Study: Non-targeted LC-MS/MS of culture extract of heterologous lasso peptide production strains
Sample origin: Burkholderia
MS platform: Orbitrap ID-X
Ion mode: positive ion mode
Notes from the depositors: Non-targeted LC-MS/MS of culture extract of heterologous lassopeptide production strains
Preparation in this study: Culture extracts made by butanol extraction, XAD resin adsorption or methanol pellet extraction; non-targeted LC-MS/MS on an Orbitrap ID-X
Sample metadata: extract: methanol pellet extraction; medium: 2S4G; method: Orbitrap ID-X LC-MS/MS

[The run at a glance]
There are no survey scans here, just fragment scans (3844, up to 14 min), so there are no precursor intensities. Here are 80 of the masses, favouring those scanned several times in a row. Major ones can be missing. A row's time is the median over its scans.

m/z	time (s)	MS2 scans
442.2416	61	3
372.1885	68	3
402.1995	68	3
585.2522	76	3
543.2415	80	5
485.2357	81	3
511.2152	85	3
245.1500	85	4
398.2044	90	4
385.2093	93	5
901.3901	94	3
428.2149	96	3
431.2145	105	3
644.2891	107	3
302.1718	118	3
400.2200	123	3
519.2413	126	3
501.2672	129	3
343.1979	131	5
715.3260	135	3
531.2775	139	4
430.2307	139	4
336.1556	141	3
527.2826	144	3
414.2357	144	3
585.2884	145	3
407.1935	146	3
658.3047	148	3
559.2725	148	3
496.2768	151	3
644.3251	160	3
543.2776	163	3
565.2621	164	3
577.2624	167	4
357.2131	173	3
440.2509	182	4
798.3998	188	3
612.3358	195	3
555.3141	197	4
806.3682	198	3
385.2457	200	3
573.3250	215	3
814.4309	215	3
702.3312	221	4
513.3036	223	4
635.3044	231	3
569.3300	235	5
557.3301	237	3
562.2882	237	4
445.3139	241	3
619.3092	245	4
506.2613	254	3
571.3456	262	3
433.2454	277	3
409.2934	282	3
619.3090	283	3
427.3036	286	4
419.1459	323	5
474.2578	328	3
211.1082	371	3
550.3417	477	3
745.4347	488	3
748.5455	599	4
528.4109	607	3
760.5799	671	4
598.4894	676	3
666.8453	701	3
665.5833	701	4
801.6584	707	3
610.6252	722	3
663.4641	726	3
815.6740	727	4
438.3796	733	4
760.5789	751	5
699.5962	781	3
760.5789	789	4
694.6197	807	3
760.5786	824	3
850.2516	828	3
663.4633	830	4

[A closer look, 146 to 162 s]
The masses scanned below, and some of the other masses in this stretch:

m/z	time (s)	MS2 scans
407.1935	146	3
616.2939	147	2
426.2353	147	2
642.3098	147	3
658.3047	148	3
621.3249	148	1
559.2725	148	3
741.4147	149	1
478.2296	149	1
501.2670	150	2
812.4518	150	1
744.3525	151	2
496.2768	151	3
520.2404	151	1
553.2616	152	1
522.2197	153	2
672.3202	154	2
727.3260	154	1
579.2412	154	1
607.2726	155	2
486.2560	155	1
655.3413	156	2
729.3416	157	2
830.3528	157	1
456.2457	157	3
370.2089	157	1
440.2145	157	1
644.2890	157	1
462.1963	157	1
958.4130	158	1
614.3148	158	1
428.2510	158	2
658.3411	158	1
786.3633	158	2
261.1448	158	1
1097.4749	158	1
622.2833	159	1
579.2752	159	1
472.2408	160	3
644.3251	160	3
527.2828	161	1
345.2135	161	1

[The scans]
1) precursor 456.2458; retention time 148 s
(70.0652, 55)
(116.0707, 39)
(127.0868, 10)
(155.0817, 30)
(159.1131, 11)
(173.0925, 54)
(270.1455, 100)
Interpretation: Likely formula C20H33N5O7 ([M+H]+, ion C20H34N5O7+). Confidence 0.99.
Peak assignments:
270.1455 C12H20N3O4+
173.0925 C7H13N2O3+
159.1131 C7H15N2O2+
155.0817 C7H11N2O2+
127.0868 C6H11N2O+
116.0707 C5H10NO2+
70.0652 C4H8N+

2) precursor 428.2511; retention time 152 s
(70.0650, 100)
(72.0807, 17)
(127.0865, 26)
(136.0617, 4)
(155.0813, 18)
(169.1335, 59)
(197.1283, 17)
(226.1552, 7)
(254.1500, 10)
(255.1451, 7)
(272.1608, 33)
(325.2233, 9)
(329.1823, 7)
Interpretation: Likely formula C19H33N5O6 ([M+H]+, ion C19H34N5O6+). Confidence 0.98.
Chance of each structure for C19H33N5O6 [M+H]+:
CC(C)C(N)C(=O)NCC(=O)N1CCCC1C(=O)NC(C(=O)NCC(=O)O)C(C)C (in silico) (0.15)
CC(C)C(N)C(=O)N1CCCC1C(=O)NCC(=O)NC(C(=O)NCC(=O)O)C(C)C (0.10)
something else (0.75)
Peak assignments:
329.1823 C14H25N4O5+ (loss of C5H9NO)
325.2233 C16H29N4O3+
272.1608 C12H22N3O4+
255.1451 C11H19N4O3+
254.1500 C12H20N3O3+
226.1552 C11H20N3O2+
197.1283 C10H17N2O2+
169.1335 C9H17N2O+
155.0813 C7H11N2O2+
136.0617 C5H6N5+
127.0865 C6H11N2O+
72.0807 C4H10N+
70.0650 C4H8N+

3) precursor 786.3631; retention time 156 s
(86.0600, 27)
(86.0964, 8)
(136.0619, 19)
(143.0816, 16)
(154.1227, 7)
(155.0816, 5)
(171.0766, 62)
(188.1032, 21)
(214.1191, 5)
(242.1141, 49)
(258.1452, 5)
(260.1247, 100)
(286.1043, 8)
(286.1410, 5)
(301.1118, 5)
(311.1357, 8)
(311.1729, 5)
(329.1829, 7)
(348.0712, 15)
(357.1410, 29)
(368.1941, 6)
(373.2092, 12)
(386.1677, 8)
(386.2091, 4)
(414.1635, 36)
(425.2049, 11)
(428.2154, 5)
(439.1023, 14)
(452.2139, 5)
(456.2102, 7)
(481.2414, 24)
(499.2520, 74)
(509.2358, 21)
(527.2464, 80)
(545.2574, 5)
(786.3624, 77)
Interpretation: By mass alone: 171.0766 C7H11N2O3+, 154.1227 C9H16NO+, 143.0816 C6H11N2O2+, 136.0619 C5H6N5+, 86.0964 C5H12N+, 86.0600 C4H8NO+.

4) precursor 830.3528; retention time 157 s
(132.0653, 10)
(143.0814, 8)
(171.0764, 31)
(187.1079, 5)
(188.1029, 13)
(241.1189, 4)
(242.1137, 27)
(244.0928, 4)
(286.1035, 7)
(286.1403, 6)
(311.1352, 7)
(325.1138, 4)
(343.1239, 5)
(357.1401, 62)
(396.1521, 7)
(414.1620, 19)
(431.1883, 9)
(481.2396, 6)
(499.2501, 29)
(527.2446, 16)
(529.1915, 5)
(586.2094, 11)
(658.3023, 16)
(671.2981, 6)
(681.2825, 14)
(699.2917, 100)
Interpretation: By mass alone: 171.0764 C7H11N2O3+, 143.0814 C6H11N2O2+, 132.0653 C5H10NO3+.

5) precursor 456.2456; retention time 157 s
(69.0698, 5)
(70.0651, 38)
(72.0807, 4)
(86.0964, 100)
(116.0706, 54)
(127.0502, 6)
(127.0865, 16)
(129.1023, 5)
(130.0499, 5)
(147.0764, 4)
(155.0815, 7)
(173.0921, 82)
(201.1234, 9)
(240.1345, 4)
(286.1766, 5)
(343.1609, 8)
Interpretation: Likely formula C20H33N5O7 ([M+H]+, ion C20H34N5O7+). Confidence 0.81.
Peak assignments:
343.1609 C14H23N4O6+
286.1766 C13H24N3O4+
240.1345 C11H18N3O3+
201.1234 C9H17N2O3+
173.0921 C7H13N2O3+
155.0815 C7H11N2O2+
147.0764 C5H11N2O3+
130.0499 C5H8NO3+
129.1023 C6H13N2O+
127.0865 C6H11N2O+
127.0502 C5H7N2O2+
116.0706 C5H10NO2+
86.0964 C5H12N+
72.0807 C4H10N+
70.0651 C4H8N+
69.0698 C5H9+

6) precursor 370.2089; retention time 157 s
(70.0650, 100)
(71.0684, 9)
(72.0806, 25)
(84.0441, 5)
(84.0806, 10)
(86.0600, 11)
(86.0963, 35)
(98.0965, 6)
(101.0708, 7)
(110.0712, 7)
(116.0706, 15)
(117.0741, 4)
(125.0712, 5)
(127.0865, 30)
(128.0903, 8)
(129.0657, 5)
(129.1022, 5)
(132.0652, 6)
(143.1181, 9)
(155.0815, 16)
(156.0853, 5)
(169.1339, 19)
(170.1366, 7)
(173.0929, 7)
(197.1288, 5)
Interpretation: Best ion formula, uncertain: C16H28N5O5+. This spectrum alone may not be enough to confirm it. Confidence 0.64.
Peak assignments:
197.1288 C10H17N2O2+
173.0929 C7H13N2O3+
169.1339 C9H17N2O+
155.0815 C7H11N2O2+
143.1181 C7H15N2O+
132.0652 C5H10NO3+
129.1022 C6H13N2O+
129.0657 C5H9N2O2+
127.0865 C6H11N2O+
125.0712 C6H9N2O+
116.0706 C5H10NO2+
110.0712 C5H8N3+
101.0708 C4H9N2O+
98.0965 C6H12N+
86.0963 C5H12N+
86.0600 C4H8NO+
84.0806 C5H10N+
84.0441 C4H6NO+
72.0806 C4H10N+
70.0650 C4H8N+

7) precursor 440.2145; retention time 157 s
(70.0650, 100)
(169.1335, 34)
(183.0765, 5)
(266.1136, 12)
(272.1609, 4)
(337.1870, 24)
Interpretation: Best ion formula, uncertain: C19H30N5O7+. This spectrum alone may not be enough to confirm it. Confidence 0.58.
Chance of each structure for C19H29N5O7 [M+H]+:
NCC(=O)N1CCCC1C(=O)N1CC(O)CC1C(=O)NCC(=O)N1CCCC1C(=O)O (0.38)
something else (0.62)
Peak assignments:
337.1870 C16H25N4O4+
272.1609 C12H22N3O4+
266.1136 C12H16N3O4+
183.0765 C8H11N2O3+
169.1335 C9H17N2O+
70.0650 C4H8N+

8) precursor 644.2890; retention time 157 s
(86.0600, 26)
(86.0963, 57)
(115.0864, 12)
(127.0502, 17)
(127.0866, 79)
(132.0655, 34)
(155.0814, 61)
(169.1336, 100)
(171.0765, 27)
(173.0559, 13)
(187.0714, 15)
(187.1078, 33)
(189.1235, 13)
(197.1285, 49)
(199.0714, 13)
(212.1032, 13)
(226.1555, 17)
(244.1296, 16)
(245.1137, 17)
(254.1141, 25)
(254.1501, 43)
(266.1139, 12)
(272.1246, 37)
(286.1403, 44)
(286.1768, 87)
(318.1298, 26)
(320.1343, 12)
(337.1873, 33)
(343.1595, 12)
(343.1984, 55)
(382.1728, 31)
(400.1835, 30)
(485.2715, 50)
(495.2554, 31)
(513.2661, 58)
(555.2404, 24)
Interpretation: By mass alone: 173.0559 C6H9N2O4+, 171.0765 C7H11N2O3+, 169.1336 C9H17N2O+, 155.0814 C7H11N2O2+, 132.0655 C5H10NO3+, 127.0866 C6H11N2O+, 127.0502 C5H7N2O2+, 115.0864 C5H11N2O+, 86.0963 C5H12N+, 86.0600 C4H8NO+. Tentative formulas, best first: C25H46N3O16+, score 0.11.

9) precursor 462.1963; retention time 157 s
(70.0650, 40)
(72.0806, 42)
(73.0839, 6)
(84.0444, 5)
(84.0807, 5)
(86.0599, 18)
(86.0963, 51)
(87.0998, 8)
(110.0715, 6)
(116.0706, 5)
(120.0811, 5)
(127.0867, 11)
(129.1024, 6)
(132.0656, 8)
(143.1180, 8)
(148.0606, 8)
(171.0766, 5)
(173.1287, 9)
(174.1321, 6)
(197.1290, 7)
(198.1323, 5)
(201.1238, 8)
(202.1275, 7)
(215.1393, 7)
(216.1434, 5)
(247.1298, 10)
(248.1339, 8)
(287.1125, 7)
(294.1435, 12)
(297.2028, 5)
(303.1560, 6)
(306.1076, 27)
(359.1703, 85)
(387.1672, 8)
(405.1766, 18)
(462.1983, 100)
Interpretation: By mass alone: 173.1287 C8H17N2O2+, 171.0766 C7H11N2O3+, 148.0606 C5H10NO4+, 143.1180 C7H15N2O+, 132.0656 C5H10NO3+, 129.1024 C6H13N2O+, 127.0867 C6H11N2O+, 120.0811 C8H10N+, 116.0706 C5H10NO2+, 110.0715 C5H8N3+, 86.0963 C5H12N+, 86.0599 C4H8NO+, 84.0807 C5H10N+, 84.0444 C4H6NO+, 72.0806 C4H10N+, 70.0650 C4H8N+.

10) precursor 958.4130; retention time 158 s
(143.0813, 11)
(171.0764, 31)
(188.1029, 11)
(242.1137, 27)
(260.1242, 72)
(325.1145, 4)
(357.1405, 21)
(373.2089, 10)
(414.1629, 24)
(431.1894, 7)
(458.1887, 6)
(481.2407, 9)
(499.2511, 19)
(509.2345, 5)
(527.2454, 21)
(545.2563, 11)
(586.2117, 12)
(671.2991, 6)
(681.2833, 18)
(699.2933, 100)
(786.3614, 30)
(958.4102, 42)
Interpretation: By mass alone: 171.0764 C7H11N2O3+, 143.0813 C6H11N2O2+.

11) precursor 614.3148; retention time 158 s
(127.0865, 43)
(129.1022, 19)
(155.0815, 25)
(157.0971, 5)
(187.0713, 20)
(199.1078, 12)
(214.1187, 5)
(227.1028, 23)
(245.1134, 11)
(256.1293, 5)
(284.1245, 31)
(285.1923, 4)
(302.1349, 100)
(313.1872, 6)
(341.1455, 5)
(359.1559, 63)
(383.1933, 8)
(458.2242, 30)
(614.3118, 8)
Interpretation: Likely formula C26H43N7O10 ([M+H]+, ion C26H44N7O10+). Confidence 0.94. Likely class: Polypeptides.
Peak assignments:
614.3118 precursor
458.2242 C19H32N5O8+
383.1933 C17H27N4O6+
359.1559 C14H23N4O7+
313.1872 C14H25N4O4+
285.1923 C13H25N4O3+
256.1293 C11H18N3O4+
245.1134 C10H17N2O5+
227.1028 C10H15N2O4+
214.1187 C9H16N3O3+
199.1078 C9H15N2O3+
187.0713 C7H11N2O4+
157.0971 C7H13N2O2+
155.0815 C7H11N2O2+
129.1022 C6H13N2O+
127.0865 C6H11N2O+

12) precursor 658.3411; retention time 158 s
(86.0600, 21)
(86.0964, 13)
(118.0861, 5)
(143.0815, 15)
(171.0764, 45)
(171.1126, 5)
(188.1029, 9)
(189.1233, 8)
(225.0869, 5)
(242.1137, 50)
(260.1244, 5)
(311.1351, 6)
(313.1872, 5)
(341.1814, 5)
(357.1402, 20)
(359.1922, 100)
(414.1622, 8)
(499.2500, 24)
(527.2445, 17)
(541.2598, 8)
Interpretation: By mass alone: 171.1126 C8H15N2O2+, 171.0764 C7H11N2O3+, 143.0815 C6H11N2O2+, 86.0964 C5H12N+, 86.0600 C4H8NO+.

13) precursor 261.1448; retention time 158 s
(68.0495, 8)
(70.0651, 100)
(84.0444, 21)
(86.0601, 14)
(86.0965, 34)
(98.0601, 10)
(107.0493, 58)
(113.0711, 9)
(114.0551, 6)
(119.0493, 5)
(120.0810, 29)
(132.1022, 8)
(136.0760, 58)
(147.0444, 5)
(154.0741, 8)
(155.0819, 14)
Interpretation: Tentatively gamma-Glutamylleucine, CC(C)CC(NC(=O)CCC(N)C(=O)O)C(=O)O or a related isomer (C11H20N2O5, [M+H]+). Confidence 0.67.
Chance of each structure for C11H20N2O5 [M+H]+:
gamma-Glutamylleucine, CC(C)CC(NC(=O)CCC(N)C(=O)O)C(=O)O (0.22)
gamma-Glu-Ile, CCC(C)C(NC(=O)CCC(N)C(=O)O)C(=O)O (0.05)
something else (0.73)
Peak assignments:
155.0819 C7H11N2O2+
147.0444 C9H7O2+
136.0760 C8H10NO+
132.1022 C6H14NO2+
120.0810 C8H10N+
119.0493 C8H7O+
114.0551 C5H8NO2+
113.0711 C5H9N2O+
107.0493 C7H7O+
98.0601 C5H8NO+
86.0965 C5H12N+
86.0601 C4H8NO+
84.0444 C4H6NO+
70.0651 C4H8N+
68.0495 C4H6N+

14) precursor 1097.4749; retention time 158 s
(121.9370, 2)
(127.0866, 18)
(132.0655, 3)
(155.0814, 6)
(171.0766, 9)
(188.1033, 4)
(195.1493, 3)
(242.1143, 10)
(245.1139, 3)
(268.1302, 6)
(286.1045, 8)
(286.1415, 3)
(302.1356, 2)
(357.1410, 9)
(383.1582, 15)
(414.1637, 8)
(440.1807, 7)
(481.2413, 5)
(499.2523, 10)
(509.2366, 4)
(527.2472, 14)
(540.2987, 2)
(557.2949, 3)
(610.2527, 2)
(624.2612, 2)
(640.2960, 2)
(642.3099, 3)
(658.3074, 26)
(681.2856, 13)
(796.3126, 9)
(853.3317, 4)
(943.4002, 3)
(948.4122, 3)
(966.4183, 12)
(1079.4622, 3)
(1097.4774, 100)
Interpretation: Losses from the precursor: H2O to 1079.4622. By mass alone: 171.0766 C7H11N2O3+, 155.0814 C7H11N2O2+, 132.0655 C5H10NO3+, 127.0866 C6H11N2O+.

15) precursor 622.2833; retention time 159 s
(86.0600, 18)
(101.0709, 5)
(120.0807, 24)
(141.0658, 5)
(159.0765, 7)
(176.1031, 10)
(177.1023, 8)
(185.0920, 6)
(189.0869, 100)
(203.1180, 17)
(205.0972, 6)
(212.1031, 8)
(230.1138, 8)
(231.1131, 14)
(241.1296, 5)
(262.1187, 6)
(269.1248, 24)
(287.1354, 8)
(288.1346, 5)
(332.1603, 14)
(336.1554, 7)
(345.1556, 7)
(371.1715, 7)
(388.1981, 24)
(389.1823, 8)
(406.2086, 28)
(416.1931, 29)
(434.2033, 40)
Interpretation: By mass alone: 159.0765 C6H11N2O3+, 120.0807 C8H10N+, 101.0709 C4H9N2O+, 86.0600 C4H8NO+.

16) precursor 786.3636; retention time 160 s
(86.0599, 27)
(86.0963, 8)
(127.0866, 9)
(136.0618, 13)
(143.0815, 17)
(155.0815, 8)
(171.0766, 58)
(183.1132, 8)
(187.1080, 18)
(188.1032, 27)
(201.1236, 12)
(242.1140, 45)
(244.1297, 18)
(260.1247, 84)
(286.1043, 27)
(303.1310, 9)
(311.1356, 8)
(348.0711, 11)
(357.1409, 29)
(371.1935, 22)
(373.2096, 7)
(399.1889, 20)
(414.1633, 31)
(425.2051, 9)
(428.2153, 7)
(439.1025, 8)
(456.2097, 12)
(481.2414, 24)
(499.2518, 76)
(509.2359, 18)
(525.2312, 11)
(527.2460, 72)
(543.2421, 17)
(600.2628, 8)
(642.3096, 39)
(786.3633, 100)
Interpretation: By mass alone: 171.0766 C7H11N2O3+, 155.0815 C7H11N2O2+, 143.0815 C6H11N2O2+, 136.0618 C5H6N5+, 127.0866 C6H11N2O+, 86.0963 C5H12N+, 86.0599 C4H8NO+.

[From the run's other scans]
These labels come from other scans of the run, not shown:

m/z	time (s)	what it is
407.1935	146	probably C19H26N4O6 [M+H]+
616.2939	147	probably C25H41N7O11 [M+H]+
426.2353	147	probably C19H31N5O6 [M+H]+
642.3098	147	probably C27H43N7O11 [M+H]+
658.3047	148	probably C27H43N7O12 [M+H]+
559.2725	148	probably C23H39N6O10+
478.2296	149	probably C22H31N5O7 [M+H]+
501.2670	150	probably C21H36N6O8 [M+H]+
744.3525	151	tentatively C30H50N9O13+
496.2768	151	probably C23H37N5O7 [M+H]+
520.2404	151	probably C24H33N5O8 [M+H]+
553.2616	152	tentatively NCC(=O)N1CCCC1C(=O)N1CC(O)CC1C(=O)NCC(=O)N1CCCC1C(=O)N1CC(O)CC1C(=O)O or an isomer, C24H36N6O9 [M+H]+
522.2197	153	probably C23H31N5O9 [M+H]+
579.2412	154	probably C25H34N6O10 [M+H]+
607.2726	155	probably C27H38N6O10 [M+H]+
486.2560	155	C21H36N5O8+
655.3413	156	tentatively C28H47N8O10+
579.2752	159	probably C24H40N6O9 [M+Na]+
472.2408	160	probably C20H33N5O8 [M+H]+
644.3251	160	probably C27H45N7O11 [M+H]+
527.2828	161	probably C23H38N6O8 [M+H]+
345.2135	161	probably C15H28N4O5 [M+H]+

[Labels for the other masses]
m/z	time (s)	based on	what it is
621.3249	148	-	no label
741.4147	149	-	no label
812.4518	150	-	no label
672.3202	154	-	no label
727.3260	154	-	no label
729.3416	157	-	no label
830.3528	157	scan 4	no label
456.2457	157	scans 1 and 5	probably C20H33N5O7 [M+H]+
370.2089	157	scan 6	tentatively C16H28N5O5+
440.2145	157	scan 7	tentatively C19H30N5O7+
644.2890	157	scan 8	no label
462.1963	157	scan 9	no label
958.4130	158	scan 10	no label
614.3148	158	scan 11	probably C26H43N7O10 [M+H]+
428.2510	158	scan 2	probably C19H33N5O6 [M+H]+
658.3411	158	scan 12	no label
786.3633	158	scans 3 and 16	no label
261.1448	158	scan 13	tentatively gamma-Glutamylleucine or an isomer, C11H20N2O5 [M+H]+
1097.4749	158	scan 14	no label
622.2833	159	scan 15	no label